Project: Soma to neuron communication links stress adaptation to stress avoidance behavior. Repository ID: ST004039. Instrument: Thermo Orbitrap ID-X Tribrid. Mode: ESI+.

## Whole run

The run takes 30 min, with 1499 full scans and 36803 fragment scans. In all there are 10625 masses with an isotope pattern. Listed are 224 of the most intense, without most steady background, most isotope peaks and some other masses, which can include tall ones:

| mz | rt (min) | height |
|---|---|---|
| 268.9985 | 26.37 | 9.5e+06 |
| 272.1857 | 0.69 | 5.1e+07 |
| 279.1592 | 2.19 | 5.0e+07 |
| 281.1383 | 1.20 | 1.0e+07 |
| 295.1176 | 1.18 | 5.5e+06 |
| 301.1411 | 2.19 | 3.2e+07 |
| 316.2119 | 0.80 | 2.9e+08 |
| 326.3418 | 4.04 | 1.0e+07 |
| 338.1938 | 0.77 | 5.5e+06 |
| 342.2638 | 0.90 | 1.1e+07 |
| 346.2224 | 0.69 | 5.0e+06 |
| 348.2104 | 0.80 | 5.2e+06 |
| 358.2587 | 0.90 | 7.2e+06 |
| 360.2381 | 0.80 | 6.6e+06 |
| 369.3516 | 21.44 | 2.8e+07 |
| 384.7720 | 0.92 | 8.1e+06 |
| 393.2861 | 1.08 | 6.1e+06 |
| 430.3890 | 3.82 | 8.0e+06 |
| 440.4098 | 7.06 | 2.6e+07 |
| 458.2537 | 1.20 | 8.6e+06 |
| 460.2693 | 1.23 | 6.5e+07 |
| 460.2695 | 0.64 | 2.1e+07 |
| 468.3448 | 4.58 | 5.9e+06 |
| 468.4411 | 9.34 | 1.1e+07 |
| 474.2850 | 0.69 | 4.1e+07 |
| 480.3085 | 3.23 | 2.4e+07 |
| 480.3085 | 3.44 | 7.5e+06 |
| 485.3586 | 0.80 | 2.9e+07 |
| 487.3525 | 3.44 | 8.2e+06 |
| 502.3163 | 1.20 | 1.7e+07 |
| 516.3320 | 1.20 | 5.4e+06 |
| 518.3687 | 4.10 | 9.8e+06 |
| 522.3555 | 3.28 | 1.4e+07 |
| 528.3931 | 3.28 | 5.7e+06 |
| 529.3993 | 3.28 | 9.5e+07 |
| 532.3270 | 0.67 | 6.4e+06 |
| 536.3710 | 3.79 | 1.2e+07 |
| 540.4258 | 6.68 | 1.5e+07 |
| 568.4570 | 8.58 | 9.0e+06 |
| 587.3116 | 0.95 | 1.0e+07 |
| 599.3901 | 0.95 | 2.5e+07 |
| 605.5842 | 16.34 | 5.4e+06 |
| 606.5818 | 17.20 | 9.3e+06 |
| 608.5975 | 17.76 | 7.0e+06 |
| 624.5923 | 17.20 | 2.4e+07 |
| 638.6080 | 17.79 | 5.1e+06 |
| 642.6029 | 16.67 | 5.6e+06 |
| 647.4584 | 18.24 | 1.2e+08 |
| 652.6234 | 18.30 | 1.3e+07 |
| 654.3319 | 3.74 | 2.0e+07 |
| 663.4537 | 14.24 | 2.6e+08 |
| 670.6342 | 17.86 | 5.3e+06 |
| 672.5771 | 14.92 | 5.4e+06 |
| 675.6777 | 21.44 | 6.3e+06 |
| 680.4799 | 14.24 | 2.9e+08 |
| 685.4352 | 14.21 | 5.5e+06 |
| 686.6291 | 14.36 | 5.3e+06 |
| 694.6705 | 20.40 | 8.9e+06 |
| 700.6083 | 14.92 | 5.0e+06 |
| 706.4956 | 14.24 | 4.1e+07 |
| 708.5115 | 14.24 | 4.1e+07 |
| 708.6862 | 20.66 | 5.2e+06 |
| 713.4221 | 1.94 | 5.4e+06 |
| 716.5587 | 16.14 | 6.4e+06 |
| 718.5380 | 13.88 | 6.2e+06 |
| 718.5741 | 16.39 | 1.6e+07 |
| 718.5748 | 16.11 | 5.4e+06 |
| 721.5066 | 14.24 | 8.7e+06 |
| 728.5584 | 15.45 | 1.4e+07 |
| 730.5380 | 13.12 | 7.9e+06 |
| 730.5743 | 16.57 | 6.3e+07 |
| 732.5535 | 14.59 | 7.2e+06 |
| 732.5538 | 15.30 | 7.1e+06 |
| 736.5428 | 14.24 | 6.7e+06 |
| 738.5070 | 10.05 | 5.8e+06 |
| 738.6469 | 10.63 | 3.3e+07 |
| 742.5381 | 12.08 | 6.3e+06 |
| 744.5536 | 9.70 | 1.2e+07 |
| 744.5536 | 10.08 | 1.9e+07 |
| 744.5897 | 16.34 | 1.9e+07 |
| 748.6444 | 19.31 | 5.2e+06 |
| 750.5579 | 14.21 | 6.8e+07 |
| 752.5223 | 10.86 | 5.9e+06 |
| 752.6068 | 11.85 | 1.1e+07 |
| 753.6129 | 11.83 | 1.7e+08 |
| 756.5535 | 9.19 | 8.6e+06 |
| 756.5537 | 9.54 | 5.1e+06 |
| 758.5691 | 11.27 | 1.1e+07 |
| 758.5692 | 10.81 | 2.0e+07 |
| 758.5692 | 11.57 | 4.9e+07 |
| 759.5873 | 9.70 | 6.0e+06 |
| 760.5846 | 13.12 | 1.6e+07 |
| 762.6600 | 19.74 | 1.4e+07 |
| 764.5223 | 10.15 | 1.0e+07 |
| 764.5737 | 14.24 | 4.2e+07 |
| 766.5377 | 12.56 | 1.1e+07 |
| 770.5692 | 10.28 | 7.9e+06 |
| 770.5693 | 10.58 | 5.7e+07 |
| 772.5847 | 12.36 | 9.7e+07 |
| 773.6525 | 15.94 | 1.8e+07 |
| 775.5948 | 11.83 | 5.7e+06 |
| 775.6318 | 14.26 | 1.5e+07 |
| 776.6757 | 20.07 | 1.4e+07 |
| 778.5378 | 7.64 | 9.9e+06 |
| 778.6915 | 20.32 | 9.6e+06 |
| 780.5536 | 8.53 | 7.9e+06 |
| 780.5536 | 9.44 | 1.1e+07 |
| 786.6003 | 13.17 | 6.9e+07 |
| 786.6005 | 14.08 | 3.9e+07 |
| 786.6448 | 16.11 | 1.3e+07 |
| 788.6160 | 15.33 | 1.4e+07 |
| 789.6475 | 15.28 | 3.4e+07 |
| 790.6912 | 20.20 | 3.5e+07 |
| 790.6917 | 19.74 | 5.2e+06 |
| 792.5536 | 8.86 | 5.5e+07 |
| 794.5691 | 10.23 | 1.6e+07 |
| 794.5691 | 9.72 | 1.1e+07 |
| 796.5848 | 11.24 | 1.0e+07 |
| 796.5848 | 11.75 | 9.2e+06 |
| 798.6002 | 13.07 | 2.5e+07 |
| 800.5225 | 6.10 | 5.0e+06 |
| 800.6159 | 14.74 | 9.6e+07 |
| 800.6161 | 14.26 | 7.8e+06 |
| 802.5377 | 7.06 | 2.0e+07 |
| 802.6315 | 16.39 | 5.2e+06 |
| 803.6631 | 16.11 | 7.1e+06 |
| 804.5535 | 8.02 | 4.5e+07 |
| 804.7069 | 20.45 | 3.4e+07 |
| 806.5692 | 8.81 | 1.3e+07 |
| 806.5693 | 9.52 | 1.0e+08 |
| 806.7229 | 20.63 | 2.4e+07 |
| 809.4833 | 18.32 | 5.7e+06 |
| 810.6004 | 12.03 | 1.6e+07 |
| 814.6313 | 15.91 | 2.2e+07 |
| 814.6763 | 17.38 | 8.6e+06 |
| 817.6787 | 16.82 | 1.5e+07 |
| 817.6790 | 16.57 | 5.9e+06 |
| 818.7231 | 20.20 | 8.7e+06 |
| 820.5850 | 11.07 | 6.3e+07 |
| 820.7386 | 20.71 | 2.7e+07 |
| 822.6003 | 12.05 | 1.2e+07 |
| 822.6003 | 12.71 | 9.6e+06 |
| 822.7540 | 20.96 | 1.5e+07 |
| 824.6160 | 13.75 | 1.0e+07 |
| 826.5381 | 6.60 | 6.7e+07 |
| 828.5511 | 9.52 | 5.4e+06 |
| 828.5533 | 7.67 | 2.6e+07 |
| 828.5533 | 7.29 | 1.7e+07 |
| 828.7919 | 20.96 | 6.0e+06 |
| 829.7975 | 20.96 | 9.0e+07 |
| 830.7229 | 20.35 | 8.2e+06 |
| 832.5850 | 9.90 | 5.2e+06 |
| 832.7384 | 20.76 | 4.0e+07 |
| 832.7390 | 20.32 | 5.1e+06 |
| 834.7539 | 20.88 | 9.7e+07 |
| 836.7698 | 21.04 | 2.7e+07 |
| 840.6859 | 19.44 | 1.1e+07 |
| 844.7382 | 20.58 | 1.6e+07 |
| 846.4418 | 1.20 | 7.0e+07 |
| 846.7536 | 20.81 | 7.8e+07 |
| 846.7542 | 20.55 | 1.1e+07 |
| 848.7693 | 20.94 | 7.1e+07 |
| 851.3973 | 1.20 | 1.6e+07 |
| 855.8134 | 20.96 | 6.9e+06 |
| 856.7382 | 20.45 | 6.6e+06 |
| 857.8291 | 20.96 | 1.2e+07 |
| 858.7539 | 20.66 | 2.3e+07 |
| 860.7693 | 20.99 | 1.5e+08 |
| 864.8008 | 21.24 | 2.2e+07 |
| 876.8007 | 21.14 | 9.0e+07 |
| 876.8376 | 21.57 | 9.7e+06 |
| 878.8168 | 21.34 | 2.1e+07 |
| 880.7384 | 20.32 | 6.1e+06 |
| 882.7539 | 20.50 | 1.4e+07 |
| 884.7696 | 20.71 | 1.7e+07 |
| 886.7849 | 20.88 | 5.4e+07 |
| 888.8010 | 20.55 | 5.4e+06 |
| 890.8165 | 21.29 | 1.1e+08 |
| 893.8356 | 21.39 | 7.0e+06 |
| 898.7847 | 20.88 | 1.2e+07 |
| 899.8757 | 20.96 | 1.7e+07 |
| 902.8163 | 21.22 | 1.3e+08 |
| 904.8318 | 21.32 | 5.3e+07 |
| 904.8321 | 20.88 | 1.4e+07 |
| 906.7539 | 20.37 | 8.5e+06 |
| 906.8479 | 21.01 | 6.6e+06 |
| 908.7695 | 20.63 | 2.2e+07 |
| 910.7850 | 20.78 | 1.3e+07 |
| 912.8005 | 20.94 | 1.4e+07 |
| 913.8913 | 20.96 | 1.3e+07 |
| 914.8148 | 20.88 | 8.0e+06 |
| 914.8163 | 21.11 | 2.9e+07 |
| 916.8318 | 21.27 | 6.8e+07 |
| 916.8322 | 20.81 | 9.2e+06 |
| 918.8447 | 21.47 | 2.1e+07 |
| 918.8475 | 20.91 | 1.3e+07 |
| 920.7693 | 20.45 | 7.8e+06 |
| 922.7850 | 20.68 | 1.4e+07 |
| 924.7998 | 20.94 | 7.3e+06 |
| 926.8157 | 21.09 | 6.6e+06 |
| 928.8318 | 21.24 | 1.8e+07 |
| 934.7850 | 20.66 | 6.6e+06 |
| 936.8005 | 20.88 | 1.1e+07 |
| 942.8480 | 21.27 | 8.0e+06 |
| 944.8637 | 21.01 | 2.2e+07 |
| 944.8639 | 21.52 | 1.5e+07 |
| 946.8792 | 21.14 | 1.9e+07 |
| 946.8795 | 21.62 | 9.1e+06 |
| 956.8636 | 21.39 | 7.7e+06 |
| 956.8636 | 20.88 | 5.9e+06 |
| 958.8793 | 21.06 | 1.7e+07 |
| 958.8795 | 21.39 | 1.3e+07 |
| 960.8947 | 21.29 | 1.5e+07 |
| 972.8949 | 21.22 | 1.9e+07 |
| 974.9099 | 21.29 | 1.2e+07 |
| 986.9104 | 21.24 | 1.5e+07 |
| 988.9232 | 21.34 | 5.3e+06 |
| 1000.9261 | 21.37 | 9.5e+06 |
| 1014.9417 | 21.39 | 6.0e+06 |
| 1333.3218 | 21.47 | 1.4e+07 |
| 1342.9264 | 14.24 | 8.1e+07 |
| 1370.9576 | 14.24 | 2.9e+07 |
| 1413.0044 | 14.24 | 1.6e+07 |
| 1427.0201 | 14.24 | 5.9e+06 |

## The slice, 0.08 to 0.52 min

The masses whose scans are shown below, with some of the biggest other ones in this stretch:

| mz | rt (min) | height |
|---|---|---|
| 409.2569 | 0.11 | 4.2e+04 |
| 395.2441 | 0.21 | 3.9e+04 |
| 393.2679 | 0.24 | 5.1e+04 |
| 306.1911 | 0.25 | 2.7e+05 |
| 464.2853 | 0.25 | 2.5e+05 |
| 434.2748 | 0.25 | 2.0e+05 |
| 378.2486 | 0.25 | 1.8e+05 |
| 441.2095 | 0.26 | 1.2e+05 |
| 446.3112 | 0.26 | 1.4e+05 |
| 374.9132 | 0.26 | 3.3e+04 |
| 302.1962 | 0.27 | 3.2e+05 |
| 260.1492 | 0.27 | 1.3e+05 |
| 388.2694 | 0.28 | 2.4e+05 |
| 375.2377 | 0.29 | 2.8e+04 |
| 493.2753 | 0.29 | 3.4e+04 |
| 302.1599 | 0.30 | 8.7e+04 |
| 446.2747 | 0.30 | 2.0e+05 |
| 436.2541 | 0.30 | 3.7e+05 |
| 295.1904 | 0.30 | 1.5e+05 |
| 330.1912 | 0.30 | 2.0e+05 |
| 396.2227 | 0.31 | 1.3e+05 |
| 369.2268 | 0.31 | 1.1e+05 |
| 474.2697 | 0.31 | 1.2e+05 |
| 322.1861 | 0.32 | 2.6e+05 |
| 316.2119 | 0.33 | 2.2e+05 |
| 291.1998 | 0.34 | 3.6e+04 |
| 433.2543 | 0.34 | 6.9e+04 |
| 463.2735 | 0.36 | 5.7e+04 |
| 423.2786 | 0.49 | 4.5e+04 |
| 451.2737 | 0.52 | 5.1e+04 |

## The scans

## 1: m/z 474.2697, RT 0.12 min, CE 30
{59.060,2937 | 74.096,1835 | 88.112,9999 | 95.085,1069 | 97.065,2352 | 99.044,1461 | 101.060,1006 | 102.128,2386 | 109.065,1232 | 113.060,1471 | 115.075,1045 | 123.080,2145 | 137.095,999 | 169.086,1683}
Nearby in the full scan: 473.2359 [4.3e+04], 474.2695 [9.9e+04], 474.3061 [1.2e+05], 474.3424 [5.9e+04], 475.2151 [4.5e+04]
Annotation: Tentative composition C23H40NO9+. The call may need more than this one scan. (p = 0.74) The spectrum may be mixed.
Annotated peaks: 95.085: C7H11+; 97.065: C6H9O+; 99.044: C5H7O2+; 101.060: C5H9O2+; 109.065: C7H9O+; 113.060: C6H9O2+; 115.075: C6H11O2+; 123.080: C8H11O+; 137.095: C9H13O+; 169.086: C9H13O3+

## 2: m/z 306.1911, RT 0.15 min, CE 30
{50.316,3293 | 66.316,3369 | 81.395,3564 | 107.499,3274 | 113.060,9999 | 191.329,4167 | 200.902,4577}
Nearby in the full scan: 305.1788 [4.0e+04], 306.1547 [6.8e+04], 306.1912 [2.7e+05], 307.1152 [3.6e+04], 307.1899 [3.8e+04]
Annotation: The ion is C14H28NO6+. This scan alone may not settle the call. Much of the strong signal is not assigned to this ion.

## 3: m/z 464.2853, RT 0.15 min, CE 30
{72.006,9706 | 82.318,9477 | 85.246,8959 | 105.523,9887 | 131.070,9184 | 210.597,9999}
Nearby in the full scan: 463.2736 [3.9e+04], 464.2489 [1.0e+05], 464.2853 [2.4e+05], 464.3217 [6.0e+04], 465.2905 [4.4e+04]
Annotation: Tentative composition C22H42NO9+. This ion alone may not settle the call. Much of the strong signal is not assigned to this ion.

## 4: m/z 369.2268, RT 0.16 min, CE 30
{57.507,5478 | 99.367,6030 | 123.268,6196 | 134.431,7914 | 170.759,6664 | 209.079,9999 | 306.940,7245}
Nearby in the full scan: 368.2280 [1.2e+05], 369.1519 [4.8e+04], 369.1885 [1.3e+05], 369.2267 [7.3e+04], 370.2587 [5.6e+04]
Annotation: Tentative composition C20H33O6+. This ion alone may not settle the call. Much of the strong signal is not assigned to this ion. The spectrum may be mixed.

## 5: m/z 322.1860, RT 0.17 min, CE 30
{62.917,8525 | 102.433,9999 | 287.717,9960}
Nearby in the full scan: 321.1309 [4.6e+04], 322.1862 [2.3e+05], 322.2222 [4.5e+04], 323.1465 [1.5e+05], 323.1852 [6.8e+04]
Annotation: Tentative composition C14H28NO7+. This scan alone may not settle the call. Much of the strong signal is not assigned to this ion.

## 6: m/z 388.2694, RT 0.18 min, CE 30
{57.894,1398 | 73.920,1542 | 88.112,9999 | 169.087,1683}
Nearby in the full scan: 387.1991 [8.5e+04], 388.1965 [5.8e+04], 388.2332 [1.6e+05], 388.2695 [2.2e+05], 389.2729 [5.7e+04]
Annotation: Tentative composition C20H38NO6+. This scan alone may not settle the call. (p = 0.71) The spectrum may be mixed.
Annotated peaks: 88.112: C5H14N+; 169.087: C12H11N+•

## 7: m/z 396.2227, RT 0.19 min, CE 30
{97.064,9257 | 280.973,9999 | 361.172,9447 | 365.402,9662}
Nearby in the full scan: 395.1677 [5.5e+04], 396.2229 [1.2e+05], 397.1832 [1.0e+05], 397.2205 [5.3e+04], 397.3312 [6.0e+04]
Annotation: Tentative composition C17H34NO9+. This scan alone may not settle the call. Much of the strong signal is not assigned to this ion.

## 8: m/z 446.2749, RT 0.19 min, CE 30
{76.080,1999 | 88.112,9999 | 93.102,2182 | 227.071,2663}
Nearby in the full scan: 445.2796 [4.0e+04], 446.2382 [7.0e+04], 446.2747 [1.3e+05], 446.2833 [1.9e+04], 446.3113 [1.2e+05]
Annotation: Tentative composition C22H40NO8+. This scan alone may not settle the call. (p = 0.84) The spectrum may be mixed.
Annotated peaks: 227.071: C14H11O3+

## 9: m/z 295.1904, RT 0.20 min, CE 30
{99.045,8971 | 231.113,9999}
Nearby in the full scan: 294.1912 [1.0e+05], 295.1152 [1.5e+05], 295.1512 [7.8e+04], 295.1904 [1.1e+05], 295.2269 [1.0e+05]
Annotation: Tentative composition C17H27O4+. This scan alone may not settle the call. The spectrum may be mixed.

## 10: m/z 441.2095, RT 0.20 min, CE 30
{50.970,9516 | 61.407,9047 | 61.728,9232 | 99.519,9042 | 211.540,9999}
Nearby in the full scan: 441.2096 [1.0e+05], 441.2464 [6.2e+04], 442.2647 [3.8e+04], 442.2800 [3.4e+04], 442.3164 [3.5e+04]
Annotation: The ion is C20H34NaO9+. This ion alone may not settle the call. Much of the strong signal is not assigned to this ion.

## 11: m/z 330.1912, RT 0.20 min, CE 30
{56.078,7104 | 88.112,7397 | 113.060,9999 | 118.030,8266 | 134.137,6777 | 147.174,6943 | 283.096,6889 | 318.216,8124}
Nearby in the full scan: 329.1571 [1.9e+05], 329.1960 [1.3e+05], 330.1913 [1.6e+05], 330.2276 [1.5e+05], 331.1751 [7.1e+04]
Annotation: Tentative composition C16H28NO6+. This scan alone may not settle the call. Much of the strong signal is not assigned to this ion. The spectrum may be mixed.

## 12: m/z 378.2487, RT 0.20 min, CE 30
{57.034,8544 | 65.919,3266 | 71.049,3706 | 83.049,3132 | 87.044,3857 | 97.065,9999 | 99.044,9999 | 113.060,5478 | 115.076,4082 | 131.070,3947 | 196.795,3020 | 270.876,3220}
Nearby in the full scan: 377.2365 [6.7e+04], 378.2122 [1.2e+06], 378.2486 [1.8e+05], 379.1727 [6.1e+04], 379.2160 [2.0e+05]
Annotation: The ion is C18H36NO7+. This scan alone may not settle the call. (p = 0.94) The spectrum may be mixed.
Annotated peaks: 57.034: C3H5O+; 71.049: C4H7O+; 83.049: C5H7O+; 87.044: C4H7O2+; 97.065: C6H9O+; 99.044: C5H7O2+; 113.060: C6H9O2+; 115.076: C6H11O2+; 131.070: C6H11O3+

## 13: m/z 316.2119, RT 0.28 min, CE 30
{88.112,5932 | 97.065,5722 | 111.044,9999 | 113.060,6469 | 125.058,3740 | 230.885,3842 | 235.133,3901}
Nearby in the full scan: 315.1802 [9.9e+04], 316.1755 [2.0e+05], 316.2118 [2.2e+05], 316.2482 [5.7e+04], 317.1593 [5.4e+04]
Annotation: Tentative composition C16H30NO5+. (p = 0.69) The spectrum may be mixed.
Annotated peaks: 97.065: C6H9O+; 111.044: C6H7O2+; 113.060: C6H9O2+; 235.133: C14H19O3+

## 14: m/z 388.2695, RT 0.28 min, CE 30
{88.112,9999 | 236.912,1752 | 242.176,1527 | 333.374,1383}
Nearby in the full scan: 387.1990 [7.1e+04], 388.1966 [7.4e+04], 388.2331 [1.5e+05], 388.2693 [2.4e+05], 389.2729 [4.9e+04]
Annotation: Tentative composition C20H38NO6+. (p = 0.89) The spectrum may be mixed.
Annotated peaks: 88.112: C5H14N+; 242.176: C13H24NO3+

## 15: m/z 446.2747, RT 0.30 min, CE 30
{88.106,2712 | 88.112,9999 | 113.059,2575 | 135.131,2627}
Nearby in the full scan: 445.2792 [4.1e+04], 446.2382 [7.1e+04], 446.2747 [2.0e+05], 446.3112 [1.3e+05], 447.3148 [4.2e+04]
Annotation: Tentative composition C22H40NO8+. This scan alone may not settle the call. (p = 0.79) The spectrum may be mixed.
Annotated peaks: 88.112: C5H14N+; 113.059: C6H9O2+

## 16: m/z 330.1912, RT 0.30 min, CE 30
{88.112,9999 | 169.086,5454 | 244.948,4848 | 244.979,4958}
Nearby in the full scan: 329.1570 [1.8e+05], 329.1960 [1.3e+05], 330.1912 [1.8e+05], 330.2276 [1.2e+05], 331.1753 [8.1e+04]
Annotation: Tentative composition C16H28NO6+. This scan alone may not settle the call. (p = 0.83) The spectrum may be mixed.
Annotated peaks: 88.112: C5H14N+; 169.086: C9H13O3+

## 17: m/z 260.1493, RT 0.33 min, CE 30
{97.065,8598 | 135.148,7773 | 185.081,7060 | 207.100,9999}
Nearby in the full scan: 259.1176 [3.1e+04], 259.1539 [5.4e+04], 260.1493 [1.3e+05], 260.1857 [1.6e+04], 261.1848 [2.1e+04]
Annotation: The ion is C12H22NO5+. (p = 0.95).
Annotated peaks: 97.065: C6H9O+; 185.081: C9H13O4+ (C3H9NO lost); 207.100: C12H15O3+ (2 H2O + NH3 lost)

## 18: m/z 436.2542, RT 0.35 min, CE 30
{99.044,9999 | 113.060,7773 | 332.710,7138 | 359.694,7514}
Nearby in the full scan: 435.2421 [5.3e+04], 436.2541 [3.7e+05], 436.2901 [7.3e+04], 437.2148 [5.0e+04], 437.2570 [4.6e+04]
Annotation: Likely formula C20H34O9 ([M+NH4]+, ion C20H38NO9+). This scan alone may not settle the call. (p = 0.89).
Annotated peaks: 99.044: C5H7O2+; 113.060: C6H9O2+

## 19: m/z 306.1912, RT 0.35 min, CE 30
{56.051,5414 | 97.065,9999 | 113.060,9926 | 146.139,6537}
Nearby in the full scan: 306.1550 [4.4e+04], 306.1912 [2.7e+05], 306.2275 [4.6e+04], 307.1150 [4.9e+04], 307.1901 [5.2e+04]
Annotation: Tentative composition C14H28NO6+. (p = 0.62).
Annotated peaks: 97.065: C6H9O+; 113.060: C6H9O2+

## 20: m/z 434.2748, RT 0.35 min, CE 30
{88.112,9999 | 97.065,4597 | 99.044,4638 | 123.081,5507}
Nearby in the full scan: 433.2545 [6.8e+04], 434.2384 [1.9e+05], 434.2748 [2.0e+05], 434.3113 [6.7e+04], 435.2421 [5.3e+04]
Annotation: Tentative composition C21H40NO8+. This scan alone may not settle the call. (p = 0.83) The spectrum may be mixed.
Annotated peaks: 88.112: C5H14N+; 97.065: C6H9O+; 99.044: C5H7O2+; 123.081: C8H11O+

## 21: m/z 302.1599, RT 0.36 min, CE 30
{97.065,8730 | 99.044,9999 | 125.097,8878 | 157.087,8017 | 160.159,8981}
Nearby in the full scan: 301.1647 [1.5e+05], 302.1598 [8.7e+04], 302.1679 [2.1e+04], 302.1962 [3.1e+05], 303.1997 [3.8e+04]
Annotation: The ion is C14H24NO6+. This scan alone may not settle the call. The spectrum may be mixed.

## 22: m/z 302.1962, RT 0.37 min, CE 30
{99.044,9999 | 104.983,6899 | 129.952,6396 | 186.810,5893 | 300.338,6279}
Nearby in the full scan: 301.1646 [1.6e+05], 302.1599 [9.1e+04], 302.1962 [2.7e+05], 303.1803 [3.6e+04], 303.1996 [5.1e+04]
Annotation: Tentative composition C15H28NO5+. Much of the strong signal is not assigned to this ion.

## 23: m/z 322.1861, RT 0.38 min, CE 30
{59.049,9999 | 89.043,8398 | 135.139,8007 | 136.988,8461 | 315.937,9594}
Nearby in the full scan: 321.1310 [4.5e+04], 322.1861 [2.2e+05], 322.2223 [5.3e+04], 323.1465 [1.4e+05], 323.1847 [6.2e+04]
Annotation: Tentative composition C14H28NO7+. This scan alone may not settle the call. Much of the strong signal is not assigned to this ion.

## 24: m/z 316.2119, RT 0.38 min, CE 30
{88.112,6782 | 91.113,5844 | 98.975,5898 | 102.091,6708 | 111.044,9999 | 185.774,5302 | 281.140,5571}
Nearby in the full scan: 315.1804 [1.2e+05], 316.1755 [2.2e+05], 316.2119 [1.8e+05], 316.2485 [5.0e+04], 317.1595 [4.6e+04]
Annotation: Tentative composition C16H30NO5+. (p = 0.87) The spectrum may be mixed.
Annotated peaks: 88.112: C5H14N+; 102.091: C5H12NO+; 111.044: C6H7O2+

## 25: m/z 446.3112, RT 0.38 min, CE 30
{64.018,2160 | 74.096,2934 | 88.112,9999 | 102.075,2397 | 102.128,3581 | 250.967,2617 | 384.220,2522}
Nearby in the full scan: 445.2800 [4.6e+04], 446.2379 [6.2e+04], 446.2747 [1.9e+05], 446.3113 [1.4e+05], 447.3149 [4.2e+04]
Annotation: By mass alone: 102.128 C6H16N+, 88.112 C5H14N+, 74.096 C4H12N+, 64.018 C4H2N+. Tentative formulas, best first: C23H44NO7+ 0.66. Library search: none. The spectrum may be mixed.

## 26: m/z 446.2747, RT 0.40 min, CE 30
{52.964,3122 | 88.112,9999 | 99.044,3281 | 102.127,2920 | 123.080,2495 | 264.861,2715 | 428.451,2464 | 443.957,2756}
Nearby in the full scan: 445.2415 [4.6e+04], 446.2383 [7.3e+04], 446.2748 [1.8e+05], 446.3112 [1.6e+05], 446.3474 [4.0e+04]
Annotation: Tentative composition C22H40NO8+. This scan alone may not settle the call. (p = 0.83) The spectrum may be mixed.
Annotated peaks: 88.112: C5H14N+; 99.044: C5H7O2+; 102.127: C6H16N+; 123.080: C8H11O+

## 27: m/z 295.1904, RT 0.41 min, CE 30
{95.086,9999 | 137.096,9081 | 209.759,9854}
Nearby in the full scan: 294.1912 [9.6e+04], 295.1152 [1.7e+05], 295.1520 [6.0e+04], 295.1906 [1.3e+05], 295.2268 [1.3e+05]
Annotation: The ion is C17H27O4+. (p = 0.96).
Annotated peaks: 95.086: C7H11+; 137.096: C9H13O+

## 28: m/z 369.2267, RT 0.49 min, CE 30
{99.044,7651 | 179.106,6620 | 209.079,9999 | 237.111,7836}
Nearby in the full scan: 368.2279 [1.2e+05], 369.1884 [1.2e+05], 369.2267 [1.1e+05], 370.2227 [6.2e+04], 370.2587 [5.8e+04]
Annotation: Tentative composition C20H33O6+. This scan alone may not settle the call. (p = 0.71) The spectrum may be mixed.
Annotated peaks: 99.044: C5H7O2+; 179.106: C11H15O2+; 237.111: C13H17O4+

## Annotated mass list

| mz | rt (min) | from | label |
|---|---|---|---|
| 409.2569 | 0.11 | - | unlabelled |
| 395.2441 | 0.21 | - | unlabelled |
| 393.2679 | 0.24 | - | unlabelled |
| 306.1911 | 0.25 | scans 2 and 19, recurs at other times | probably C14H28NO6+ (the spectrum may be mixed) (perhaps background, or a peak's tail) |
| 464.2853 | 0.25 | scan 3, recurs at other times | tentatively C22H42NO9+ (the spectrum may be mixed) (perhaps background, or a peak's tail) |
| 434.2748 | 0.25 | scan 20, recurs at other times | tentatively C21H40NO8+ (the spectrum may be mixed) (perhaps background, or a peak's tail) |
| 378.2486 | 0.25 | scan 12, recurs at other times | probably C18H36NO7+ (the spectrum may be mixed) (perhaps background, or a peak's tail) |
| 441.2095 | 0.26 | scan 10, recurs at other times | probably C20H34NaO9+ (the spectrum may be mixed) (perhaps background, or a peak's tail) |
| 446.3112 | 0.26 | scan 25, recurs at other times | unlabelled (perhaps background, or a peak's tail) |
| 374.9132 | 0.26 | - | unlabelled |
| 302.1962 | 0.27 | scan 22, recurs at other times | tentatively C15H28NO5+ (the spectrum may be mixed) (perhaps background, or a peak's tail) |
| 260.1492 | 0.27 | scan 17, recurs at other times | C12H22NO5+ (perhaps background, or a peak's tail) |
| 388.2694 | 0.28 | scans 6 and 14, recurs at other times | tentatively C20H38NO6+ (the spectrum may be mixed) (perhaps background, or a peak's tail) |
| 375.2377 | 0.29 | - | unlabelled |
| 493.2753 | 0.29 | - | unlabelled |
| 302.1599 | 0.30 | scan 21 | probably C14H24NO6+ (the spectrum may be mixed) |
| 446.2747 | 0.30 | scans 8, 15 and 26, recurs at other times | tentatively C22H40NO8+ (the spectrum may be mixed) (perhaps background, or a peak's tail) |
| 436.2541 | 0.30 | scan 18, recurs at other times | probably C20H34O9 [M+NH4]+ (perhaps background, or a peak's tail) |
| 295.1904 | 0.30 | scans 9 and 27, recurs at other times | tentatively C17H27O4+ (the spectrum may be mixed) (perhaps background, or a peak's tail) |
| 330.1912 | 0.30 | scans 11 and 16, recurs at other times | tentatively C16H28NO6+ (the spectrum may be mixed) (perhaps background, or a peak's tail) |
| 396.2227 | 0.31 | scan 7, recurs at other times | tentatively C17H34NO9+ (the spectrum may be mixed) (perhaps background, or a peak's tail) |
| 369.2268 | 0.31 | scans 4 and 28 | tentatively C20H33O6+ (the spectrum may be mixed) |
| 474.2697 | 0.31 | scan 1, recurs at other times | tentatively C23H40NO9+ (the spectrum may be mixed) (perhaps background, or a peak's tail) |
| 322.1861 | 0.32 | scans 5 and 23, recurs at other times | tentatively C14H28NO7+ (the spectrum may be mixed) (perhaps background, or a peak's tail) |
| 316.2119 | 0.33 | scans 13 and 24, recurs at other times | tentatively C16H30NO5+ (the spectrum may be mixed) (perhaps background, or a peak's tail) |
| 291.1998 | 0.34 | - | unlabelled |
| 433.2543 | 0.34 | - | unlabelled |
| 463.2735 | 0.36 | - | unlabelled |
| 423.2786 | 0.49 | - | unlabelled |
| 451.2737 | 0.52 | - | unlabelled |